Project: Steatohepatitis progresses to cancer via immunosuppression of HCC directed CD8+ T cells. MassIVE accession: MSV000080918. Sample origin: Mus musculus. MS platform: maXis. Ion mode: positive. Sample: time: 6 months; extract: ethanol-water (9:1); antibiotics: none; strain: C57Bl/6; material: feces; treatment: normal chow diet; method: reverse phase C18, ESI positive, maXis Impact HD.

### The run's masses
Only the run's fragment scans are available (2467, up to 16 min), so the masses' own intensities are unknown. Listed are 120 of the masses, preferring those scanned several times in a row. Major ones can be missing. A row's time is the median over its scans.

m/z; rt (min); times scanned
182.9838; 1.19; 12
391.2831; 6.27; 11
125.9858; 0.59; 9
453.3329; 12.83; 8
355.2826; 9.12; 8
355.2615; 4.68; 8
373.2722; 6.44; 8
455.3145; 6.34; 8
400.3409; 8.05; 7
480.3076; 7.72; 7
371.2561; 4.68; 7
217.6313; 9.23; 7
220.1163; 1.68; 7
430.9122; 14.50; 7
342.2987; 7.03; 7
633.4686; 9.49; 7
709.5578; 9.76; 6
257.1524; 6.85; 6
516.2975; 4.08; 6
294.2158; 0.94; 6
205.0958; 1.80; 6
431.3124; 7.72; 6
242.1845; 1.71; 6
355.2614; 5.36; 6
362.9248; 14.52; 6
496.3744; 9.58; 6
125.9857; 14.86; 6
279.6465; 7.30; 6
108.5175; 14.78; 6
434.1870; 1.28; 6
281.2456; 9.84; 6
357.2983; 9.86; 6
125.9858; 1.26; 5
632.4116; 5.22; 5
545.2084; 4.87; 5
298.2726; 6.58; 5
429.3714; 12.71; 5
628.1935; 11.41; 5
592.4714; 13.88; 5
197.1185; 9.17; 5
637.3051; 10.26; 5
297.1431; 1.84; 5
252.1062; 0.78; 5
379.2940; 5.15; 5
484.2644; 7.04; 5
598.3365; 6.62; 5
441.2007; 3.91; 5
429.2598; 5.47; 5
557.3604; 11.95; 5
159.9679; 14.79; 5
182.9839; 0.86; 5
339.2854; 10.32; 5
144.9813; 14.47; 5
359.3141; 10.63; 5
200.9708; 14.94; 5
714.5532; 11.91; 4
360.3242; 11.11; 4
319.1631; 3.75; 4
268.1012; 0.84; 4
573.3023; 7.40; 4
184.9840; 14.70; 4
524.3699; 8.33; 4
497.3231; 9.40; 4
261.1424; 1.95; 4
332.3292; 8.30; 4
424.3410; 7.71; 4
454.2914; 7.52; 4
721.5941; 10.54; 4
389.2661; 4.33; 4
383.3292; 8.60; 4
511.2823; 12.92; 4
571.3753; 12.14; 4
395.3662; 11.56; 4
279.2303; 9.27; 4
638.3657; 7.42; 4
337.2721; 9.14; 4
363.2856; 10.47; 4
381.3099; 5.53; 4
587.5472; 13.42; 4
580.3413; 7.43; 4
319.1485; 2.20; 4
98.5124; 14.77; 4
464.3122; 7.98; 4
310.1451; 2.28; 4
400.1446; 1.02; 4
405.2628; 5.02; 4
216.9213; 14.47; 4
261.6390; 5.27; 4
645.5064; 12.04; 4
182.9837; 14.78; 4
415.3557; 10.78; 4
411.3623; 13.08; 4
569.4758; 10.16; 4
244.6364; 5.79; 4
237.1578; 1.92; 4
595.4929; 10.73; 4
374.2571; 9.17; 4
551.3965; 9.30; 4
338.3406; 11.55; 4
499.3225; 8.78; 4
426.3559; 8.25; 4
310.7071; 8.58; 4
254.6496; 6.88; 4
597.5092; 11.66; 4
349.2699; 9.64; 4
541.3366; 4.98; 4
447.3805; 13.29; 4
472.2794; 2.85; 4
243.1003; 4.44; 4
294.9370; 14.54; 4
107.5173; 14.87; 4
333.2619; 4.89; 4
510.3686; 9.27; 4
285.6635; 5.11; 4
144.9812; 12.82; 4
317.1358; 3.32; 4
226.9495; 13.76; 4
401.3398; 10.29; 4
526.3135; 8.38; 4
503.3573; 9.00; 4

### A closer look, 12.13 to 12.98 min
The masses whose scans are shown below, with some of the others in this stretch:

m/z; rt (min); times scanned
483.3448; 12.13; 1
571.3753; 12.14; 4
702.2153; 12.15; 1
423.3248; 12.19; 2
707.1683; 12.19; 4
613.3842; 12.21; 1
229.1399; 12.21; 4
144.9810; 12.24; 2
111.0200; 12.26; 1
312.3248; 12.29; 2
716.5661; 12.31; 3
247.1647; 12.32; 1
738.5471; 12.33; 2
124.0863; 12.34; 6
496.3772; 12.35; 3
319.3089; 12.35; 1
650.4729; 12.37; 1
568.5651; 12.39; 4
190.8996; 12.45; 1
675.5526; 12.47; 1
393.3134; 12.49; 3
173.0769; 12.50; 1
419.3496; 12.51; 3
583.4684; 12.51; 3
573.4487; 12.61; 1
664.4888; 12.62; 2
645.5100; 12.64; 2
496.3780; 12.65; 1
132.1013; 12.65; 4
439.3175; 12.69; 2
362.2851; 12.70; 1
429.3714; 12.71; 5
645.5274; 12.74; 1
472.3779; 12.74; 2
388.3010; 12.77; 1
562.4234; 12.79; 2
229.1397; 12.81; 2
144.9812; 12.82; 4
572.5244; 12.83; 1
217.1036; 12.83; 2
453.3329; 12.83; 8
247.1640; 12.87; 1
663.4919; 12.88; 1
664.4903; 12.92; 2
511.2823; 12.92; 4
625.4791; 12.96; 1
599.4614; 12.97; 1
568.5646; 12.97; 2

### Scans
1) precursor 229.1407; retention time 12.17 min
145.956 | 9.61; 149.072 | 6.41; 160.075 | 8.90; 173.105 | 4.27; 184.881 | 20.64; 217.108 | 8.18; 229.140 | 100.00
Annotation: Ion formula probably C12H21O4+. May be an in-source fragment.

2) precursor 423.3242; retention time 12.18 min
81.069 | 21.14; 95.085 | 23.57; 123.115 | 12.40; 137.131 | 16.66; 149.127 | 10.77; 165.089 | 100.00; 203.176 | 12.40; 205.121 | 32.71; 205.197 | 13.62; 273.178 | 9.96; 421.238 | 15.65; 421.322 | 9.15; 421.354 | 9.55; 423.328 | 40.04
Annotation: Ion formula probably C29H43O2+.
Ranked candidates:
- CC(C)=CCCC(C)=CC=CC(C)=CCCC1(C)CCc2c(C)c(O)c(C)c(C)c2O1 as [M+H]+ (15%)
- Vatiquinone, CC(C)=CCCC(C)=CCCC(C)=CCCC(C)(O)CCC1=C(C)C(=O)C(C)=C(C)C1=O as [M+H-H2O]+ (9%)
- something else (76%)
Annotated peaks:
- 81.069 C6H9+
- 95.085 C7H11+
- 123.115 C9H15+
- 137.131 C10H17+
- 165.089 C10H13O2+
- 203.176 C15H23+
- 205.121 C13H17O2+
- 423.328 C29H43O2+ (precursor)

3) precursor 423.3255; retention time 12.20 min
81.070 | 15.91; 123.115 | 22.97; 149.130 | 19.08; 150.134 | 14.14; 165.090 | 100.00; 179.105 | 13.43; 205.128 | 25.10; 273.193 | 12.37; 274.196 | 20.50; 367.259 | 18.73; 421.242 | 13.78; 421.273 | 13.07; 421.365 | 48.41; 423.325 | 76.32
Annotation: Ion formula probably C29H43O2+. This scan alone may not settle the call.

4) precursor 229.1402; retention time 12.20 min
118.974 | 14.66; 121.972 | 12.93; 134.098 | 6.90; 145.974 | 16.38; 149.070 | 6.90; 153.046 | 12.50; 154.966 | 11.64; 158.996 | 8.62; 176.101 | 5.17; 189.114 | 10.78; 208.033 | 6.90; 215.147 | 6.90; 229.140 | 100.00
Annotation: Ion formula probably C12H21O4+. May be an in-source fragment.

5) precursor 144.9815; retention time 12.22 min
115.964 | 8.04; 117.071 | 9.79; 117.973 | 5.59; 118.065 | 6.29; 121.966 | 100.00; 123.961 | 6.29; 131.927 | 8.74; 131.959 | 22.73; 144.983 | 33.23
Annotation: Likely inorganic or metal-containing ion.

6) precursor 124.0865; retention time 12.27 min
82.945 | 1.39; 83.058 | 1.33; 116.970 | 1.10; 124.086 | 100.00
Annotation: Composition C6H10N3+; not identified further. This scan alone may not settle the call.

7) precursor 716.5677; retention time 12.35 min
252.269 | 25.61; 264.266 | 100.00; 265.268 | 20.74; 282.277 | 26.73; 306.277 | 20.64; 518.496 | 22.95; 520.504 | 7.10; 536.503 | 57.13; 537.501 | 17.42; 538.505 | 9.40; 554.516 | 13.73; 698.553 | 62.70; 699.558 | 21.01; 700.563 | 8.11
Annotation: C40H77NO9, [M+H]+: HexCer 34:1;O3 or an isomer (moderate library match). Class: hexosylceramide.
Annotated peaks:
- 252.269 C17H34N+
- 264.266 C18H34N+
- 282.277 C18H36NO+
- 520.504 C34H66NO2+
- 536.503 C34H66NO3+

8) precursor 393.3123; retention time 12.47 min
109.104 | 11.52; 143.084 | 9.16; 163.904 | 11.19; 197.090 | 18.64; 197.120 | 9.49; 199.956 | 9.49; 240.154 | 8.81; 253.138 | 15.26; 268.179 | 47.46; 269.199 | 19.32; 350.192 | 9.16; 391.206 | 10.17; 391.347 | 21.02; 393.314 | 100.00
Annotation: Ion formula probably C28H41O+. This scan alone may not settle the call.

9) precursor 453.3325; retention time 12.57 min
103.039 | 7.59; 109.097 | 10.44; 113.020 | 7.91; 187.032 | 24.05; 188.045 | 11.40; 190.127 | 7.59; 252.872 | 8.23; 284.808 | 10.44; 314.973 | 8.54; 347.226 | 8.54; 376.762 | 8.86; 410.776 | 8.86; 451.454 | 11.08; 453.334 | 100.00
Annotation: Ion formula probably C30H45O3+. This scan alone may not settle the call.

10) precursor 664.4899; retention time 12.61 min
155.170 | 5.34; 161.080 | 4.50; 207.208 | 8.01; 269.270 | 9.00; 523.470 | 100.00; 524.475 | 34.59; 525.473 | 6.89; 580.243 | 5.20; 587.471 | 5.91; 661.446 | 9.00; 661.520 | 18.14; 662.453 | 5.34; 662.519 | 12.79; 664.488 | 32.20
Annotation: Lipid: PE 30:0 (C35H70NO8P, [M+H]+). Only the total of carbons and double bonds is known.
Annotated peaks:
- 161.080 C7H13O4+
- 207.208 C15H27+
- 523.470 C33H63O4+
- 664.488 C35H71NO8P+ (precursor)

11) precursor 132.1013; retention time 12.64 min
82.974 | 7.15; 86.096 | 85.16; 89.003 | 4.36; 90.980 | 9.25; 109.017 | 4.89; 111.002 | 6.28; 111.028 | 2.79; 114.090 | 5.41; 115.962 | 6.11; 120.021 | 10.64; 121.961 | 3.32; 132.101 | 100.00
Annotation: Ion C6H14NO2+, likely [M+H]+ of C6H13NO2; structure open. Class: Carboxylic acids and derivatives.
Ranked candidates for C6H13NO2 [M+H]+:
- Leucine, CC(C)CC(N)C(=O)O (49%)
- Isoleucine, CCC(C)C(N)C(=O)O (7%)
- something else (44%)
Annotated peaks:
- 86.096 C5H12N+ (CH2O2 lost)
- 114.090 C6H12NO+ (H2O lost)
- 132.101 C6H14NO2+ (precursor)

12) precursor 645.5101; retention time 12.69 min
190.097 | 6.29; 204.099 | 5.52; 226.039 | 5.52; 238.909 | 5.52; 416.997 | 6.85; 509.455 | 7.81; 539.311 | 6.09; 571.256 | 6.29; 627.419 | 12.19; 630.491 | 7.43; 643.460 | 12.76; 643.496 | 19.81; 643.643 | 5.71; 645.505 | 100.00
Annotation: Ion formula probably C40H69O6+. This scan alone may not settle the call.

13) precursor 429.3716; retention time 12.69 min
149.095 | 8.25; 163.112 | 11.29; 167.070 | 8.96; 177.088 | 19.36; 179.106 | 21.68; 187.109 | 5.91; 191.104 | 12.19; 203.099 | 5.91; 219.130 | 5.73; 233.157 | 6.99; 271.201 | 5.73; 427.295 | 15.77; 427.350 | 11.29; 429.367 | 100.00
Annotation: Ion formula probably C29H49O2+.

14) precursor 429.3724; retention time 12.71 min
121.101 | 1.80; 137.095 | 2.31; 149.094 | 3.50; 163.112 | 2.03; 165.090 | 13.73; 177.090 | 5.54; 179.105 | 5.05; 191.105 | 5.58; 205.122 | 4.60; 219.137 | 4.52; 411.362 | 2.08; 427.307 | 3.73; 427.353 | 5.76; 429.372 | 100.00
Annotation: Ion formula probably C29H49O2+.
Annotated peaks:
- 121.101 C9H13+
- 137.095 C9H13O+
- 149.094 C10H13O+
- 163.112 C11H15O+
- 165.090 C10H13O2+
- 177.090 C11H13O2+
- 179.105 C11H15O2+
- 191.105 C12H15O2+
- 205.122 C13H17O2+
- 219.137 C14H19O2+
- 411.362 C29H47O+ (H2O lost)
- 429.372 C29H49O2+ (precursor)

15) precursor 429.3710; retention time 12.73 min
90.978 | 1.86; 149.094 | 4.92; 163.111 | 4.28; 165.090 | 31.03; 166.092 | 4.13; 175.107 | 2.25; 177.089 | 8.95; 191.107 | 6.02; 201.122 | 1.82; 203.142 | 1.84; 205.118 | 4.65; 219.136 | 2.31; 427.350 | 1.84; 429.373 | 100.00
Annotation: Composition C29H49O2+; not identified further. Class: Prenol lipids.
Ranked candidates:
- Cc1c(C)c2c(c(C)c1O)C=CC(C)(CCCC(C)CCCC(C)CCCC(C)C)O2 as [M+H]+ (12%)
- Tocopherylquinone, CC1=C(C)C(=O)C(CCC(C)(O)CCCC(C)CCCC(C)CCCC(C)C)=C(C)C1=O as [M+H-H2O]+ (9%)
- Cc1c(C)c2c(c(C)c1O)CCC(C)(CCCC(C)CCCC(C)CCCC(C)(C)O)O2 as [M+H-H2O]+ (4%)
- 13-hydroxy-alpha-tocopherol, Cc1c(C)c2c(c(C)c1O)CCC(C)(CCCC(C)CCCC(C)CCCC(C)CO)O2 as [M+H-H2O]+ (3%)
- something else (72%)
Annotated peaks:
- 149.094 C10H13O+
- 163.111 C11H15O+
- 165.090 C10H13O2+
- 177.089 C11H13O2+
- 191.107 C12H15O2+
- 203.142 C14H19O+
- 219.136 C14H19O2+
- 429.373 C29H49O2+ (precursor)

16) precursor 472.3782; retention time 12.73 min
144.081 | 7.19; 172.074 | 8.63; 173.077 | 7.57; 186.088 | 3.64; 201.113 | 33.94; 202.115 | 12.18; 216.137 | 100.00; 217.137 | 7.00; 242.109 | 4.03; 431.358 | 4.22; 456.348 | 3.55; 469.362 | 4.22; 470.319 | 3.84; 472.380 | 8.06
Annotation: Ion formula probably C30H50NO3+.
Annotated peaks:
- 144.081 C10H10N+
- 172.074 C11H10NO+
- 216.137 C14H18NO+
- 472.380 C30H50NO3+ (precursor)

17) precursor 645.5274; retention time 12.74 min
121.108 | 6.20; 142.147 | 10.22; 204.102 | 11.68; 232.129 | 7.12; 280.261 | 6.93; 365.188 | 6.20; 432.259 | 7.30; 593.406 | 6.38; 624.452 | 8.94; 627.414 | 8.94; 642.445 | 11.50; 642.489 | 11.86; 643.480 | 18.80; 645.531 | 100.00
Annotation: No formula scored well. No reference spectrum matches.

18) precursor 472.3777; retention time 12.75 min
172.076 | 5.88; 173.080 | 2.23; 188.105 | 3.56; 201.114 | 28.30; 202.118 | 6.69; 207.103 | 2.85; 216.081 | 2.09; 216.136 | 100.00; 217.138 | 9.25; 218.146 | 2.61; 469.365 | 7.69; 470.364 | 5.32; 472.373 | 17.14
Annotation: Ion formula probably C30H50NO3+.
Annotated peaks:
- 172.076 C11H10NO+
- 216.136 C14H18NO+
- 472.373 C30H50NO3+ (precursor)

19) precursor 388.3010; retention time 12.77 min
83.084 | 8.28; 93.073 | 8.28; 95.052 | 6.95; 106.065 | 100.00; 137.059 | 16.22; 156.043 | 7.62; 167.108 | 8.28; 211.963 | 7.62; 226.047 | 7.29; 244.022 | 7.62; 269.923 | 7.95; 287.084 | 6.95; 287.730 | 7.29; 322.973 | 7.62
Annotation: Small ions: 83.084 C6H11+. Formula candidates: C21H42NO5+, score 0.09. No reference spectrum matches.

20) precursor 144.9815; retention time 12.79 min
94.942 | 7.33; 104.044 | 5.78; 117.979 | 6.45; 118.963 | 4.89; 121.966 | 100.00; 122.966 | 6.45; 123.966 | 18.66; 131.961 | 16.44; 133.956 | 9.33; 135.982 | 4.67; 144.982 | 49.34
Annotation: Likely inorganic or metal-containing ion.

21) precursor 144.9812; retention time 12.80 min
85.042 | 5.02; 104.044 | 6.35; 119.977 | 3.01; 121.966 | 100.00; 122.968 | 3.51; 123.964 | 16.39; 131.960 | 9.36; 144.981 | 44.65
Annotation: Likely inorganic or metal-containing ion.

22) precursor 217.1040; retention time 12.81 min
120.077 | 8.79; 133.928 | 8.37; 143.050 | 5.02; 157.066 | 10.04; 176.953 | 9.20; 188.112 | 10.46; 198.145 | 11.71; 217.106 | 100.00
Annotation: Likely inorganic or metal-containing ion. This scan alone may not settle the call.

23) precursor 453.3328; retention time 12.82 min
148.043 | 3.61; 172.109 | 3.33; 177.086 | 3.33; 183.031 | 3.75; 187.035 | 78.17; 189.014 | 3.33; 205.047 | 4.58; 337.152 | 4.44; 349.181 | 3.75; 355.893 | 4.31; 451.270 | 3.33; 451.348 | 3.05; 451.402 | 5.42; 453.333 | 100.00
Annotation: Ion formula probably C30H45O3+. This scan alone may not settle the call.

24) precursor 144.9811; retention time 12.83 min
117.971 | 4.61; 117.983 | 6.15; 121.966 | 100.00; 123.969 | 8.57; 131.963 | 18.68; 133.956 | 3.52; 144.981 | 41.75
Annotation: Ion formula probably C5H2N2NaS+. This scan alone may not settle the call. Much of the strong signal is not assigned to this ion.

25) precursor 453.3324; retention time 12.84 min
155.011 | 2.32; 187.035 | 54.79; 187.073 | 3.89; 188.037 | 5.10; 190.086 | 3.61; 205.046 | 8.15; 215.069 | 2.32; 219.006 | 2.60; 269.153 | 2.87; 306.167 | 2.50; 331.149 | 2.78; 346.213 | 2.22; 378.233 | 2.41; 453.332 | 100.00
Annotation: Ion formula probably C30H45O3+. This scan alone may not settle the call.

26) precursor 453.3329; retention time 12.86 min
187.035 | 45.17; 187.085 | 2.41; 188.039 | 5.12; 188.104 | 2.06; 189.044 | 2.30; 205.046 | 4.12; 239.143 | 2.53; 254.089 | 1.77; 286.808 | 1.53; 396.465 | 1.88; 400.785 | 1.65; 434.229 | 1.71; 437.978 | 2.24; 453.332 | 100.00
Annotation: Ion formula probably C30H45O3+. This scan alone may not settle the call.

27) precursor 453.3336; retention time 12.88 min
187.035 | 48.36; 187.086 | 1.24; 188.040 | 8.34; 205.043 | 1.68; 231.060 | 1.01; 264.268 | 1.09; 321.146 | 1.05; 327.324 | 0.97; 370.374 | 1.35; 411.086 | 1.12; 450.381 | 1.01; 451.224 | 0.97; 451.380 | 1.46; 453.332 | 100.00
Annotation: Ion formula probably C28H46NaO3+.
Ranked candidates for C28H46O3 [M+Na]+:
- Cc1c(O)cc2c(c1C=O)OC(C)(CCCC(C)CCCC(C)CCCC(C)C)CC2 (11%)
- Cc1cc(O)c(C=O)c2c1OC(C)(CCCC(C)CCCC(C)CCCC(C)C)CC2 (10%)
- CC(=O)c1c(O)ccc2c1OC(C)(CCCC(C)CCCC(C)CCCC(C)C)CC2 (6%)
- CC(=O)c1cc2c(cc1O)OC(C)(CCCC(C)CCCC(C)CCCC(C)C)CC2 (4%)
- something else (69%)
Annotated peaks:
- 187.035 C9H8NaO3+
- 453.332 C28H46NaO3+ (precursor)

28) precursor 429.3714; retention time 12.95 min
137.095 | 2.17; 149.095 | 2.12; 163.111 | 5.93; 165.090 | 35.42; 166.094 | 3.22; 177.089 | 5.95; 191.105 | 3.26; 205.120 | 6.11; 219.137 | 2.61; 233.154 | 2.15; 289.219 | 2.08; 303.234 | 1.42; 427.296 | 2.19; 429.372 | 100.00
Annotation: Ion C29H49O2+, likely [M+H]+ of C29H48O2; structure open. Class: Prenol lipids.
Annotated peaks:
- 137.095 C9H13O+
- 149.095 C10H13O+
- 163.111 C11H15O+
- 165.090 C10H13O2+
- 177.089 C11H13O2+
- 191.105 C12H15O2+
- 205.120 C13H17O2+
- 219.137 C14H19O2+
- 233.154 C15H21O2+
- 303.234 C20H31O2+
- 429.372 C29H49O2+ (precursor)

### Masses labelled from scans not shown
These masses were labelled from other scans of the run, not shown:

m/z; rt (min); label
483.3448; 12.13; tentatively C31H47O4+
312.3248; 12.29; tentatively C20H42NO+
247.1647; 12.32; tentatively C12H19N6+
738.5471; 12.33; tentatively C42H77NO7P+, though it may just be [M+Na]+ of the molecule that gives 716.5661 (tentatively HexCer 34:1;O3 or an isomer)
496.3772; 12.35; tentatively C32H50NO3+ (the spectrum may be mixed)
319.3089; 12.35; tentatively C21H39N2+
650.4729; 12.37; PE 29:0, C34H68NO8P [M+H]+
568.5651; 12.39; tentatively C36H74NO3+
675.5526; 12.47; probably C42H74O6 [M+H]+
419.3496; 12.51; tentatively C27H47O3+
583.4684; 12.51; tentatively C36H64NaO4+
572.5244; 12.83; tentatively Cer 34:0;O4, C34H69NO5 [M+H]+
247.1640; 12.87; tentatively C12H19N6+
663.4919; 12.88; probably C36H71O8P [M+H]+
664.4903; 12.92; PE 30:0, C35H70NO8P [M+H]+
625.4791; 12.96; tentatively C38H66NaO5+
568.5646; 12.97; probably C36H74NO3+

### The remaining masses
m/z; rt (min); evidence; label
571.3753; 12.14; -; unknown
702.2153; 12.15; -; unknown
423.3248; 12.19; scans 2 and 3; tentatively C29H43O2+
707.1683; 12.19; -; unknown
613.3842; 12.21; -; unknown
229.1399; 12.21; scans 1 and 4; tentatively C12H21O4+
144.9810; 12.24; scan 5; probably an inorganic or metal-containing ion
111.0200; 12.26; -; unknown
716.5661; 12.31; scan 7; tentatively HexCer 34:1;O3 or an isomer, C40H77NO9 [M+H]+
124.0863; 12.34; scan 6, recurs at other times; probably C6H10N3+ (perhaps background, or a peak's tail)
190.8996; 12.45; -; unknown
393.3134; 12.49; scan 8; tentatively C28H41O+
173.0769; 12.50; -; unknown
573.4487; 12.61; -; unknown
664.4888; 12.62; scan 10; PE 30:0, C35H70NO8P [M+H]+
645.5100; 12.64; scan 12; tentatively C40H69O6+
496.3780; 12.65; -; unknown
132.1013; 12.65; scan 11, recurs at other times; probably C6H13NO2 [M+H]+ (perhaps background, or a peak's tail)
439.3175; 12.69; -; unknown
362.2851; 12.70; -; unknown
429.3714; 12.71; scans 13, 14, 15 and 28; probably C29H48O2 [M+H]+
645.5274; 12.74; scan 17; unknown
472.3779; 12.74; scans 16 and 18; tentatively C30H50NO3+
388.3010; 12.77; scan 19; unknown
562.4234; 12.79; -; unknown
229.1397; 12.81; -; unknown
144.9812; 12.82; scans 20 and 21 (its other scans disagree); probably an inorganic or metal-containing ion
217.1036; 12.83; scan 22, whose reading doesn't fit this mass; unknown
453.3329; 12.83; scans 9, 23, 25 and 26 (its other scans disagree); tentatively C30H45O3+
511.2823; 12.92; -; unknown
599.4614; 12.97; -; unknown